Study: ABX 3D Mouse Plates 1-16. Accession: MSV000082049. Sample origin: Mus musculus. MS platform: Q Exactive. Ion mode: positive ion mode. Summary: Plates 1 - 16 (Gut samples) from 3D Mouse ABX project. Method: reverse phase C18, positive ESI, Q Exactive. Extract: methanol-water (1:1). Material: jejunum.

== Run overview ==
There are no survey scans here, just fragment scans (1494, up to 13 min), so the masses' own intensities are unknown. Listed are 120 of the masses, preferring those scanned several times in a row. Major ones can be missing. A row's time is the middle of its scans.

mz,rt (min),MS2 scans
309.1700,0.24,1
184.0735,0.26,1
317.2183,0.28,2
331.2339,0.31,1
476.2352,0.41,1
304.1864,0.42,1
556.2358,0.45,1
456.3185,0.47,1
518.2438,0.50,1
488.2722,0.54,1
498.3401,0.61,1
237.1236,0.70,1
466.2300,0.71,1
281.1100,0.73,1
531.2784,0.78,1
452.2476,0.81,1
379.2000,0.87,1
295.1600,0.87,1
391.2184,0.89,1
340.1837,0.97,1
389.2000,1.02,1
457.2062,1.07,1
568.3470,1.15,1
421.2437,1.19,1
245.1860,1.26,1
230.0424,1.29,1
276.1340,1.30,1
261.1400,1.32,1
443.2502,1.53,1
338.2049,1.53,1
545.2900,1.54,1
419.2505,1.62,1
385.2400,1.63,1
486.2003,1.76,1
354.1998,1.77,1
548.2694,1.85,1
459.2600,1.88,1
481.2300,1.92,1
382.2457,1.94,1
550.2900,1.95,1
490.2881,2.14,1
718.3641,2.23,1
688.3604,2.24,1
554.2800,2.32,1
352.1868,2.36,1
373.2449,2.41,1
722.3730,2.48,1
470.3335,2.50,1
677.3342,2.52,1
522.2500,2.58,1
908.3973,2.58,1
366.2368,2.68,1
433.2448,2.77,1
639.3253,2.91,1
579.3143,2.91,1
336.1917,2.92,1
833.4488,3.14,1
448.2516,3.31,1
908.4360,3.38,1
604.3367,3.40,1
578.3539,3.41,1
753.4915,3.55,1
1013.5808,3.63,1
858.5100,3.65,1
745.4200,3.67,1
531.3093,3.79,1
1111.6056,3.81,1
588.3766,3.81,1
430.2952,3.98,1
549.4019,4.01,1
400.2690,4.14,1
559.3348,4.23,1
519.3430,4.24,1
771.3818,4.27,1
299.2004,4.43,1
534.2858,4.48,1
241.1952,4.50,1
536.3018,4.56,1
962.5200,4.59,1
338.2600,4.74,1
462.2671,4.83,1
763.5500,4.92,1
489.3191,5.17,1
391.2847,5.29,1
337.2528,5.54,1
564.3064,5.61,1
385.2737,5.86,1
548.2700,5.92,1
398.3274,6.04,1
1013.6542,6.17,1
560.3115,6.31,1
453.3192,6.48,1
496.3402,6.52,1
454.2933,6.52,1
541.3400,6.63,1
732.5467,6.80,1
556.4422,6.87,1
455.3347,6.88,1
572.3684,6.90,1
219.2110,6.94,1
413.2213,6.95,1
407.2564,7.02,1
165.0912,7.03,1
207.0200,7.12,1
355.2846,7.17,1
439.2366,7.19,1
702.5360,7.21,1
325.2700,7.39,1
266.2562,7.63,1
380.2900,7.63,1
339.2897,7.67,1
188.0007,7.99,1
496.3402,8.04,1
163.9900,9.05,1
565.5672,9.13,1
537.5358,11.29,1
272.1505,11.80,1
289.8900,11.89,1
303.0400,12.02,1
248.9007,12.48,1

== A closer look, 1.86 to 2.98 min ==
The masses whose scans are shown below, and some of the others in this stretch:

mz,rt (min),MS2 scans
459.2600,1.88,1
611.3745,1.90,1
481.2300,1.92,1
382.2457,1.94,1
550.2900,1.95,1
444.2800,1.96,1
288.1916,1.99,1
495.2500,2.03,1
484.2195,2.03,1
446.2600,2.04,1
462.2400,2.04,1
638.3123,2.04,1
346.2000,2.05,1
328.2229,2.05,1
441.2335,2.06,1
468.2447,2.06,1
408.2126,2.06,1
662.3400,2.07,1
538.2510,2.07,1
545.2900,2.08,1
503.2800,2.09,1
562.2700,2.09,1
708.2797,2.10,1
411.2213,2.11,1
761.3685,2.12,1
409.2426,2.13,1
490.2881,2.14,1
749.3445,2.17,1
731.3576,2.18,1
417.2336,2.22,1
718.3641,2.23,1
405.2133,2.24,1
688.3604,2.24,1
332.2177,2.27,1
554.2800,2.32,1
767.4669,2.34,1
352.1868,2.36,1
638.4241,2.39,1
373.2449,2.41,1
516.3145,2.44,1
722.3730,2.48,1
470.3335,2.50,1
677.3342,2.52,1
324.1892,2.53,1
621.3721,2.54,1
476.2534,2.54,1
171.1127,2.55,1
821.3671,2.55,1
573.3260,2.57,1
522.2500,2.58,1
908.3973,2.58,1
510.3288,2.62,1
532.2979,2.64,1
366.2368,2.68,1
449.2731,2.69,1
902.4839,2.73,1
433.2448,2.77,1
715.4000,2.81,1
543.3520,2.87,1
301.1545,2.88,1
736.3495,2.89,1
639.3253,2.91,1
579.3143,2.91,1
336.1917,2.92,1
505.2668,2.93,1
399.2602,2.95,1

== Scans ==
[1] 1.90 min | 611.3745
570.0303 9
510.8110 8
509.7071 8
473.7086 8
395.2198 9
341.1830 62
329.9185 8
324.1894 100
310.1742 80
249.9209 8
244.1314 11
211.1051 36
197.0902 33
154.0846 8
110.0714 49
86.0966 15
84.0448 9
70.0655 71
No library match. Formula: undetermined. By mass alone: 110.0714 C5H8N3+, 86.0966 C5H12N+, 84.0448 C4H6NO+, 70.0655 C4H8N+. Possible markers: 110.0714 (histidine immonium), 70.0655 (proline immonium).

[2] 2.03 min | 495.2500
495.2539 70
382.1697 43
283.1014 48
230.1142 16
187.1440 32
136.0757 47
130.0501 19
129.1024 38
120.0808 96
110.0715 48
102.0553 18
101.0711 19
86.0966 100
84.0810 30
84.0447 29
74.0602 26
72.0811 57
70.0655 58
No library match. Formula: undetermined. By mass alone: 136.0757 C8H10NO+, 130.0501 C5H8NO3+, 120.0808 C8H10N+, 110.0715 C5H8N3+, 102.0553 C4H8NO2+, 101.0711 C4H9N2O+, 86.0966 C5H12N+, 84.0810 C5H10N+, 84.0447 C4H6NO+, 74.0602 C3H8NO+, 72.0811 C4H10N+, 70.0655 C4H8N+. Possible markers: 136.0757 (tyrosine immonium), 120.0808 (phenylalanine immonium), 110.0715 (histidine immonium).

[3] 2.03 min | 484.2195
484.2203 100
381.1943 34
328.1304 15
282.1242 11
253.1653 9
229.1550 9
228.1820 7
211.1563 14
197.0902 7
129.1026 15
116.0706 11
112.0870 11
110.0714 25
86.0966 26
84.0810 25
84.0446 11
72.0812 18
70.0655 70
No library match. Ranked ion formulas (unconfirmed): C24H30N5O6+, score 0.21. By mass alone: 116.0706 C5H10NO2+, 112.0870 C5H10N3+, 110.0714 C5H8N3+, 86.0966 C5H12N+, 84.0810 C5H10N+, 84.0446 C4H6NO+, 72.0812 C4H10N+, 70.0655 C4H8N+. Possible markers: 110.0714 (histidine immonium), 86.0966 (leucine or isoleucine immonium), 84.0810 (lysine or pipecolate immonium).

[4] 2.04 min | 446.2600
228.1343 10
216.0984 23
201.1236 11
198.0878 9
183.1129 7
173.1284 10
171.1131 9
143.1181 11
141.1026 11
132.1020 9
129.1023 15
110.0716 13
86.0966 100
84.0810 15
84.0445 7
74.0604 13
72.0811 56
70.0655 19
Ion formula probably C19H36N5O7+.
Peaks: 70.0655 C4H8N+; 72.0811 C4H10N+; 74.0604 C3H8NO+; 84.0445 C4H6NO+; 84.0810 C5H10N+; 86.0966 C5H12N+; 110.0716 C5H8N3+; 132.1020 C6H14NO2+; 141.1026 C7H13N2O+; 143.1181 C7H15N2O+; 171.1131 C8H15N2O2+; 173.1284 C8H17N2O2+; 183.1129 C9H15N2O2+; 198.0878 C8H12N3O3+; 201.1236 C9H17N2O3+; 216.0984 C8H14N3O4+; 228.1343 C10H18N3O3+

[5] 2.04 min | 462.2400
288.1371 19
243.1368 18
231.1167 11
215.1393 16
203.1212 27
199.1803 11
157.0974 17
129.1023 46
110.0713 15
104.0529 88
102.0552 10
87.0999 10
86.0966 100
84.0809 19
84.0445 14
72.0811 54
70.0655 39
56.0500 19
Ion formula probably C19H36N5O6S+.
Peaks: 56.0500 C3H6N+; 70.0655 C4H8N+; 72.0811 C4H10N+; 84.0445 C4H6NO+; 84.0809 C5H10N+; 86.0966 C5H12N+; 102.0552 C4H8NO2+; 104.0529 C4H10NS+; 110.0713 C5H8N3+; 157.0974 C7H13N2O2+; 199.1803 C11H23N2O+; 203.1212 C9H19N2OS+; 215.1393 C10H19N2O3+; 243.1368 C14H17N3O+•; 288.1371 C12H22N3O3S+

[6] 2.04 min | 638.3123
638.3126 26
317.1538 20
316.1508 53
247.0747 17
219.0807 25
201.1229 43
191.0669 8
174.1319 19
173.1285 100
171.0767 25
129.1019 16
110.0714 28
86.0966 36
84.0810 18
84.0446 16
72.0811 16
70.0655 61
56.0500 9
Ion formula probably C26H45N7NaO10+. Another ion of the same compound would help confirm this.
Peaks: 56.0500 C3H6N+; 70.0655 C4H8N+; 72.0811 C4H10N+; 84.0446 C4H6NO+; 84.0810 C5H10N+; 86.0966 C5H12N+; 110.0714 C5H8N3+; 171.0767 C7H11N2O3+; 173.1285 C8H17N2O2+; 201.1229 C9H17N2O3+; 638.3126 C26H45N7NaO10+ (precursor)

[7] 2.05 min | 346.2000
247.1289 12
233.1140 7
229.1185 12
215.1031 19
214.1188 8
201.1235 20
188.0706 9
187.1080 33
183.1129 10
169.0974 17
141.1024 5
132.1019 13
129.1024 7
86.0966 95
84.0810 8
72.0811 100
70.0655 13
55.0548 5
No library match. Formula: undetermined. By mass alone: 169.0974 C8H13N2O2+, 141.1024 C7H13N2O+, 132.1019 C6H14NO2+, 86.0966 C5H12N+, 84.0810 C5H10N+, 72.0811 C4H10N+, 70.0655 C4H8N+. Possible markers: 86.0966 (leucine or isoleucine immonium).

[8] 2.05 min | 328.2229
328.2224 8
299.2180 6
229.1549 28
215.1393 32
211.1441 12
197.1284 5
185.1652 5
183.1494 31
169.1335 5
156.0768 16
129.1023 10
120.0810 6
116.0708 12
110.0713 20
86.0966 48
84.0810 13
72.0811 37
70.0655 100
Ion C16H30N3O4+, likely [M+H]+ of C16H29N3O4; structure open.
Possible structures for C16H29N3O4 [M+H]+ (probability): Ile-Pro-Val, CCC(C)C(N)C(=O)N1CCCC1C(=O)NC(C(=O)O)C(C)C 28%; Leu-Pro-Val, CC(C)CC(N)C(=O)N1CCCC1C(=O)NC(C(=O)O)C(C)C 10%; CCC(C)C(NC(=O)C1CCCN1C(=O)C(N)C(C)C)C(=O)O 3%; not listed 59%
Peaks: 70.0655 C4H8N+; 72.0811 C4H10N+; 84.0810 C5H10N+; 86.0966 C5H12N+; 110.0713 C5H8N3+; 116.0708 C5H10NO2+; 120.0810 C8H10N+; 156.0768 C6H10N3O2+; 169.1335 C9H17N2O+; 183.1494 C10H19N2O+; 185.1652 C10H21N2O+; 197.1284 C10H17N2O2+; 211.1441 C11H19N2O2+; 215.1393 C10H19N2O3+; 229.1549 C11H21N2O3+ (loss of C5H9NO); 328.2224 C16H30N3O4+ (precursor)

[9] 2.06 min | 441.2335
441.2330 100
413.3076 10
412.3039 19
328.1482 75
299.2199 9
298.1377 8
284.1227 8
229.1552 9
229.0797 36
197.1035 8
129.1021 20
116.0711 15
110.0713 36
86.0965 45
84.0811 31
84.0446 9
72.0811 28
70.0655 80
Ion formula probably C18H34N4NaO7+.
Peaks: 70.0655 C4H8N+; 72.0811 C4H10N+; 84.0446 C4H6NO+; 84.0811 C5H10N+; 86.0965 C5H12N+; 110.0713 C5H8N3+; 116.0711 C5H10NO2+; 197.1035 C8H13N4O2+; 229.0797 C7H14N2NaO5+; 229.1552 C11H21N2O3+; 284.1227 C10H19N3NaO5+; 298.1377 C11H21N3NaO5+; 328.1482 C12H23N3NaO6+; 441.2330 C18H34N4NaO7+ (precursor)

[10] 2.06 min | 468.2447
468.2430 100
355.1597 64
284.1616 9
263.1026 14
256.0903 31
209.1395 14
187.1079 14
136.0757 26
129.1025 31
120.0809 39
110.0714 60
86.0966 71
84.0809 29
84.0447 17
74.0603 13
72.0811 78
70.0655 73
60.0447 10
Ion formula probably C19H35N5NaO7+. Another ion of the same compound would help confirm this.
Peaks: 60.0447 C2H6NO+; 70.0655 C4H8N+; 72.0811 C4H10N+; 74.0603 C3H8NO+; 84.0447 C4H6NO+; 84.0809 C5H10N+; 86.0966 C5H12N+; 110.0714 C5H8N3+; 120.0809 C8H10N+; 136.0757 C8H10NO+; 187.1079 C8H15N2O3+; 256.0903 C8H15N3NaO5+; 355.1597 C13H24N4NaO6+; 468.2430 C19H35N5NaO7+ (precursor)

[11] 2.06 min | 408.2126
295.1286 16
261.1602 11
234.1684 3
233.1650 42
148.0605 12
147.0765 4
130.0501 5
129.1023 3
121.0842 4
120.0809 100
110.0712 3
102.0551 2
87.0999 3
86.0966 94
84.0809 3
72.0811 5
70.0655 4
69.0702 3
Ion C20H30N3O6+, likely [M+H]+ of C20H29N3O6; structure open. Class: Polypeptides.
Possible structures for C20H29N3O6 [M+H]+ (probability): Leu-Phe-Glu, CC(C)CC(N)C(=O)NC(Cc1ccccc1)C(=O)NC(CCC(=O)O)C(=O)O 28%; Ile-Phe-Glu, CCC(C)C(N)C(=O)NC(Cc1ccccc1)C(=O)NC(CCC(=O)O)C(=O)O 17%; not listed 55%
Peaks: 70.0655 C4H8N+; 72.0811 C4H10N+; 86.0966 C5H12N+; 120.0809 C8H10N+; 130.0501 C5H8NO3+; 148.0605 C5H10NO4+; 233.1650 C14H21N2O+; 261.1602 C15H21N2O2+; 295.1286 C14H19N2O5+

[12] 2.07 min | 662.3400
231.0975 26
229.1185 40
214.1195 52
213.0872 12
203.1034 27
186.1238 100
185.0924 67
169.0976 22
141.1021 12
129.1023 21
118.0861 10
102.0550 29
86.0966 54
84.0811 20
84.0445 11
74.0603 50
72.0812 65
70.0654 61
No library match. Ranked ion formulas (unconfirmed): C32H48N5O10+, score 0.12. By mass alone: 169.0976 C8H13N2O2+, 141.1021 C7H13N2O+, 118.0861 C5H12NO2+, 102.0550 C4H8NO2+, 86.0966 C5H12N+, 84.0811 C5H10N+, 84.0445 C4H6NO+, 74.0603 C3H8NO+, 72.0812 C4H10N+, 70.0654 C4H8N+. Possible markers: 86.0966 (leucine or isoleucine immonium), 84.0811 (lysine or pipecolate immonium), 70.0654 (proline immonium).

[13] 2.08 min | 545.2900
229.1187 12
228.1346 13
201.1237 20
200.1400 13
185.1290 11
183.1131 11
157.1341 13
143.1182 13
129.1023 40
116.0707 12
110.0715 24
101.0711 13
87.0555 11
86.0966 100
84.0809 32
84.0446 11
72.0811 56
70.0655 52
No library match. Formula: undetermined. By mass alone: 157.1341 C8H17N2O+, 143.1182 C7H15N2O+, 116.0707 C5H10NO2+, 110.0715 C5H8N3+, 101.0711 C4H9N2O+, 87.0555 C3H7N2O+, 86.0966 C5H12N+, 84.0809 C5H10N+, 84.0446 C4H6NO+, 72.0811 C4H10N+, 70.0655 C4H8N+. Possible markers: 110.0715 (histidine immonium), 86.0966 (leucine or isoleucine immonium), 84.0809 (lysine or pipecolate immonium).

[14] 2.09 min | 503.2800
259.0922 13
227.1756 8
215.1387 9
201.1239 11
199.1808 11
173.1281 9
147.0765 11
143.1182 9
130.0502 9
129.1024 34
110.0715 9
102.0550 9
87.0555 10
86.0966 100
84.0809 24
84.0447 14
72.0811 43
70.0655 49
Ion formula probably C21H39N6O8+. A better scan would help confirm this.
Possible structures for C21H38N6O8 [M+H]+ (probability): CC(NC(=O)C(N)CCC(N)=O)C(=O)NC(C(=O)NC(CO)C(=O)NC(C(=O)O)C(C)C)C(C)C (in silico) 12%; not listed 88%
Peaks: 70.0655 C4H8N+; 72.0811 C4H10N+; 84.0447 C4H6NO+; 84.0809 C5H10N+; 86.0966 C5H12N+; 87.0555 C3H7N2O+; 102.0550 C4H8NO2+; 110.0715 C5H8N3+; 130.0502 C5H8NO3+; 143.1182 C7H15N2O+; 147.0765 C5H11N2O3+; 173.1281 C8H17N2O2+; 199.1808 C11H23N2O+; 201.1239 C9H17N2O3+; 215.1387 C10H19N2O3+; 227.1756 C12H23N2O2+; 259.0922 C10H15N2O6+

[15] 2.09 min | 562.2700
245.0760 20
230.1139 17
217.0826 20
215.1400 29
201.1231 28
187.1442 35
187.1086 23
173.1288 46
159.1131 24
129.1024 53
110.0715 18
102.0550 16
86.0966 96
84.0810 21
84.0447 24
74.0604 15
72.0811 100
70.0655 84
Ion formula probably C23H40N5O11+. Another ion of the same compound would help confirm this.
Peaks: 70.0655 C4H8N+; 72.0811 C4H10N+; 74.0604 C3H8NO+; 84.0447 C4H6NO+; 84.0810 C5H10N+; 86.0966 C5H12N+; 102.0550 C4H8NO2+; 110.0715 C5H8N3+; 159.1131 C7H15N2O2+; 173.1288 C8H17N2O2+; 187.1086 C8H15N2O3+; 187.1442 C9H19N2O2+; 201.1231 C9H17N2O3+; 215.1400 C10H19N2O3+; 217.0826 C8H13N2O5+; 230.1139 C9H16N3O4+; 245.0760 C7H11N5O5+•

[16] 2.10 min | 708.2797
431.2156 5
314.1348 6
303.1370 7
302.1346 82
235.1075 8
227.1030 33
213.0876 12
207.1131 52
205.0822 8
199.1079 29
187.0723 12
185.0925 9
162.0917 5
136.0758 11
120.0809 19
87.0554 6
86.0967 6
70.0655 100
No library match. Ranked ion formulas (unconfirmed): C27H47N3NaO17+, score 0.20. By mass alone: 136.0758 C8H10NO+, 120.0809 C8H10N+, 87.0554 C3H7N2O+, 86.0967 C5H12N+, 70.0655 C4H8N+. Possible markers: 120.0809 (phenylalanine immonium), 70.0655 (proline immonium).

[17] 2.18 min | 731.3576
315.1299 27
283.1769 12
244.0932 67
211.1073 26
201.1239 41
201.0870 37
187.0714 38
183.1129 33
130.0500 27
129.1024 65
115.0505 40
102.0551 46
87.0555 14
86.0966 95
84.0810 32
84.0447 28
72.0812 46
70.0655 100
Composition C30H51N8O13+; not identified further. Class: Polypeptides.
Peaks: 70.0655 C4H8N+; 72.0812 C4H10N+; 84.0447 C4H6NO+; 84.0810 C5H10N+; 86.0966 C5H12N+; 87.0555 C3H7N2O+; 102.0551 C4H8NO2+; 115.0505 C4H7N2O2+; 130.0500 C5H8NO3+; 183.1129 C9H15N2O2+; 187.0714 C7H11N2O4+; 201.0870 C8H13N2O4+; 201.1239 C9H17N2O3+; 211.1073 C10H15N2O3+; 244.0932 C9H14N3O5+; 283.1769 C13H23N4O3+

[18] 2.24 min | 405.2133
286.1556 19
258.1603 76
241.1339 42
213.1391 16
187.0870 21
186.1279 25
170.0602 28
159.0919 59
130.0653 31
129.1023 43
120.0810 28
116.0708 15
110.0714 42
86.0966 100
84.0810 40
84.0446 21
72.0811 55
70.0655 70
Composition C20H29N4O5+; not identified further. Another ion of the same compound would help confirm this.
Peaks: 70.0655 C4H8N+; 72.0811 C4H10N+; 84.0446 C4H6NO+; 84.0810 C5H10N+; 86.0966 C5H12N+; 110.0714 C5H8N3+; 116.0708 C5H10NO2+; 120.0810 C8H10N+; 130.0653 C9H8N+; 159.0919 C10H11N2+; 170.0602 C11H8NO+; 186.1279 C13H16N+; 187.0870 C11H11N2O+; 213.1391 C14H17N2+; 241.1339 C15H17N2O+; 258.1603 C15H20N3O+; 286.1556 C16H20N3O2+

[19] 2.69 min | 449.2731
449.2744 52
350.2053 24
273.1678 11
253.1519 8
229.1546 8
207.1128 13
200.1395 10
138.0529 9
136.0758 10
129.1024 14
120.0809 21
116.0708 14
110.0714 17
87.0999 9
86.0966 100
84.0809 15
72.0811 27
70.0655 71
Ion C21H38N4NaO5+, likely [M+Na]+ of C21H38N4O5; structure open.
Peaks: 70.0655 C4H8N+; 72.0811 C4H10N+; 84.0809 C5H10N+; 86.0966 C5H12N+; 110.0714 C5H8N3+; 116.0708 C5H10NO2+; 120.0809 C8H10N+; 136.0758 C8H10NO+; 138.0529 C5H9NNaO2+; 200.1395 C9H18N3O2+; 207.1128 C11H15N2O2+; 229.1546 C11H21N2O3+; 350.2053 C16H29N3NaO4+ (loss of C5H9NO); 449.2744 C21H38N4NaO5+ (precursor)

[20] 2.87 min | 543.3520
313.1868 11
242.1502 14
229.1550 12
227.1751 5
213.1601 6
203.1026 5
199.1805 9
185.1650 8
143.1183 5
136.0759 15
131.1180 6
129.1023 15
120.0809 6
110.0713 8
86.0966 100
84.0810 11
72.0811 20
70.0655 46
Ion C25H47N6O7+, likely [M+H]+ of C25H46N6O7; structure open. Class: Carboxylic acids and derivatives. A better scan would help confirm this.
Peaks: 70.0655 C4H8N+; 72.0811 C4H10N+; 84.0810 C5H10N+; 86.0966 C5H12N+; 110.0713 C5H8N3+; 120.0809 C8H10N+; 131.1180 C6H15N2O+; 136.0759 C8H10NO+; 143.1183 C7H15N2O+; 185.1650 C10H21N2O+; 199.1805 C11H23N2O+; 203.1026 C8H15N2O4+; 213.1601 C11H21N2O2+; 227.1751 C12H23N2O2+; 229.1550 C11H21N2O3+; 242.1502 C11H20N3O3+; 313.1868 C14H25N4O4+

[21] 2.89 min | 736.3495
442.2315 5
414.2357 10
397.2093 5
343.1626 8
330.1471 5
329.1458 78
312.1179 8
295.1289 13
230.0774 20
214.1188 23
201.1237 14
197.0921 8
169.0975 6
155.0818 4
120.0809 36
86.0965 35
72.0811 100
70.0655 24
Ion C33H50N7O12+, likely [M+H]+ of C33H49N7O12; structure open.
Possible structures for C33H49N7O12 [M+H]+ (probability): CCC(C)C(NC(=O)C(CC(=O)O)NC(=O)C(CC(N)=O)NC(=O)C(N)C(C)C)C(=O)NC(Cc1ccccc1)C(=O)NC(CCC(=O)O)C(=O)O (in silico) 10%; not listed 90%
Peaks: 70.0655 C4H8N+; 72.0811 C4H10N+; 86.0965 C5H12N+; 120.0809 C8H10N+; 155.0818 C7H11N2O2+; 169.0975 C8H13N2O2+; 197.0921 C9H13N2O3+; 201.1237 C9H17N2O3+; 214.1188 C9H16N3O3+; 230.0774 C8H12N3O5+; 295.1289 C14H19N2O5+; 397.2093 C18H29N4O6+; 414.2357 C18H32N5O6+

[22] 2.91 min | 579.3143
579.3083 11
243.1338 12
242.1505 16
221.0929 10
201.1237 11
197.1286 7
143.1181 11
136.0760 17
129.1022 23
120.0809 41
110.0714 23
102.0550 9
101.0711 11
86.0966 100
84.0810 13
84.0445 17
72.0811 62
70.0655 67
Ion formula probably C27H43N6O8+. Another ion of the same compound would help confirm this.
Peaks: 70.0655 C4H8N+; 72.0811 C4H10N+; 84.0445 C4H6NO+; 84.0810 C5H10N+; 86.0966 C5H12N+; 101.0711 C4H9N2O+; 102.0550 C4H8NO2+; 110.0714 C5H8N3+; 120.0809 C8H10N+; 136.0760 C8H10NO+; 143.1181 C7H15N2O+; 197.1286 C10H17N2O2+; 201.1237 C9H17N2O3+; 221.0929 C11H13N2O3+; 242.1505 C11H20N3O3+; 243.1338 C11H19N2O4+; 579.3083 C27H43N6O8+ (precursor)

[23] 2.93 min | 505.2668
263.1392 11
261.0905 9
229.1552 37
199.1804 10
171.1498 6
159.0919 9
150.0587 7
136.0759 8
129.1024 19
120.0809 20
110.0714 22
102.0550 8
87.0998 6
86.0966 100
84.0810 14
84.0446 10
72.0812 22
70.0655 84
Ion C25H37N4O7+, likely [M+H]+ of C25H36N4O7; structure open.
Peaks: 70.0655 C4H8N+; 72.0812 C4H10N+; 84.0446 C4H6NO+; 84.0810 C5H10N+; 86.0966 C5H12N+; 102.0550 C4H8NO2+; 110.0714 C5H8N3+; 120.0809 C8H10N+; 136.0759 C8H10NO+; 159.0919 C10H11N2+; 171.1498 C9H19N2O+; 199.1804 C11H23N2O+; 229.1552 C11H21N2O3+; 261.0905 C18H13O2+; 263.1392 C14H19N2O3+

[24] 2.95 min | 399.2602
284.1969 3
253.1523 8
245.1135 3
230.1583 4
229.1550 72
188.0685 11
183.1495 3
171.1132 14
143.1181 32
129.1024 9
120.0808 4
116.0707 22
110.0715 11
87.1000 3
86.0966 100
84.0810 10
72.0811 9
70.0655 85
Level 3: related to the [M+H]+ ion of diprotin A, CCC(C)C(N)C(=O)N1CCCC1C(=O)NC(C(=O)O)C(C)CC, with +C2H3NO (+57.0215 Da). Likely C19H34N4O5, observed as [M+H]+. The formula is firmer than the structure.
Peaks: 70.0655 C4H8N+; 72.0811 C4H10N+; 84.0810 C5H10N+; 86.0966 C5H12N+; 116.0707 C5H10NO2+; 143.1181 C7H15N2O+; 183.1495 C10H19N2O+; 229.1550 C11H21N2O3+

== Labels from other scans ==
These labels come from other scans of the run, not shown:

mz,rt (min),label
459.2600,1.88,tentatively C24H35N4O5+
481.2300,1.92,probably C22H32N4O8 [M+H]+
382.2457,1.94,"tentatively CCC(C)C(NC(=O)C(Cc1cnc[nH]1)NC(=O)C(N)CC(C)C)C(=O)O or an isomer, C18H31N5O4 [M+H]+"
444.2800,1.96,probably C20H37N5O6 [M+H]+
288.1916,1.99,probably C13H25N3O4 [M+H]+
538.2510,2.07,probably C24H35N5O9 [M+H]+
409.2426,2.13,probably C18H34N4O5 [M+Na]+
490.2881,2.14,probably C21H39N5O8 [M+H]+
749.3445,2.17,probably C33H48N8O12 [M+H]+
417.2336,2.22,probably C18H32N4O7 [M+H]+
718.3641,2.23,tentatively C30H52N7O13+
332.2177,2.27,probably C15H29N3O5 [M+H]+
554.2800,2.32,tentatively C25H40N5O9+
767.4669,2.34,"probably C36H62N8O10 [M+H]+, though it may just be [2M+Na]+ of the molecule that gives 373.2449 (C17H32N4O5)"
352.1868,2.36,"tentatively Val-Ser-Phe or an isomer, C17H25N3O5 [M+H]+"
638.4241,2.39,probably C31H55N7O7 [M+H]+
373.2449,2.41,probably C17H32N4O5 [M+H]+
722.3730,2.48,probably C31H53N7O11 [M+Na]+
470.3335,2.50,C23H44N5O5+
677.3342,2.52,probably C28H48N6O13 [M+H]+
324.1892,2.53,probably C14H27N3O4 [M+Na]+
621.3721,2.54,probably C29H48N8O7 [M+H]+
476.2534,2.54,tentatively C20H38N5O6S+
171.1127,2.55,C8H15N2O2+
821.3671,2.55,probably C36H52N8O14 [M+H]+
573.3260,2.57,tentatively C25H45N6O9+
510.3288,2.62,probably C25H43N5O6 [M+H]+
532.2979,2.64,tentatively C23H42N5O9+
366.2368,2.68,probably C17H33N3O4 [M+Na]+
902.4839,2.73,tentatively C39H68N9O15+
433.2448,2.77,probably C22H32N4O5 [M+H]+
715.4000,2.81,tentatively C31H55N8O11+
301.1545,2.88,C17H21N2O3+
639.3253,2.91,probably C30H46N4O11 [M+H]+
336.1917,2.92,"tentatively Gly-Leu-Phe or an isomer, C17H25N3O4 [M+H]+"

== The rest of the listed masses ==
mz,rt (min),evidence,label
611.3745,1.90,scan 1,unknown
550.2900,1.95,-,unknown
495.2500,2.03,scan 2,unknown
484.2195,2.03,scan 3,unknown
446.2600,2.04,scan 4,tentatively C19H36N5O7+
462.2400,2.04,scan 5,tentatively C19H36N5O6S+
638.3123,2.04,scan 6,tentatively C26H45N7NaO10+
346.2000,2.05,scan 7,unknown
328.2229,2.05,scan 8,probably C16H29N3O4 [M+H]+
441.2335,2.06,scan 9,tentatively C18H34N4NaO7+
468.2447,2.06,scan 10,tentatively C19H35N5NaO7+
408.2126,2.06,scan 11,probably C20H29N3O6 [M+H]+
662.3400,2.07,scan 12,unknown
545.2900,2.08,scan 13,unknown
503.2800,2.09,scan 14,tentatively C21H39N6O8+
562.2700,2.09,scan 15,tentatively C23H40N5O11+
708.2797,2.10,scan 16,unknown
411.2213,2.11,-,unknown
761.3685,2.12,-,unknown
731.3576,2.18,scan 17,C30H51N8O13+
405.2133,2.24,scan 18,probably C20H29N4O5+
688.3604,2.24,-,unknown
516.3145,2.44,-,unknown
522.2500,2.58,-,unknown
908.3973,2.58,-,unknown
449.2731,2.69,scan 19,probably C21H38N4O5 [M+Na]+
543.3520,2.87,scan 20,probably C25H46N6O7 [M+H]+
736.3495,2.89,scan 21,probably C33H49N7O12 [M+H]+
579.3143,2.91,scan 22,tentatively C27H43N6O8+
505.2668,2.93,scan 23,probably C25H36N4O7 [M+H]+
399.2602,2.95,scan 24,probably C19H34N4O5 [M+H]+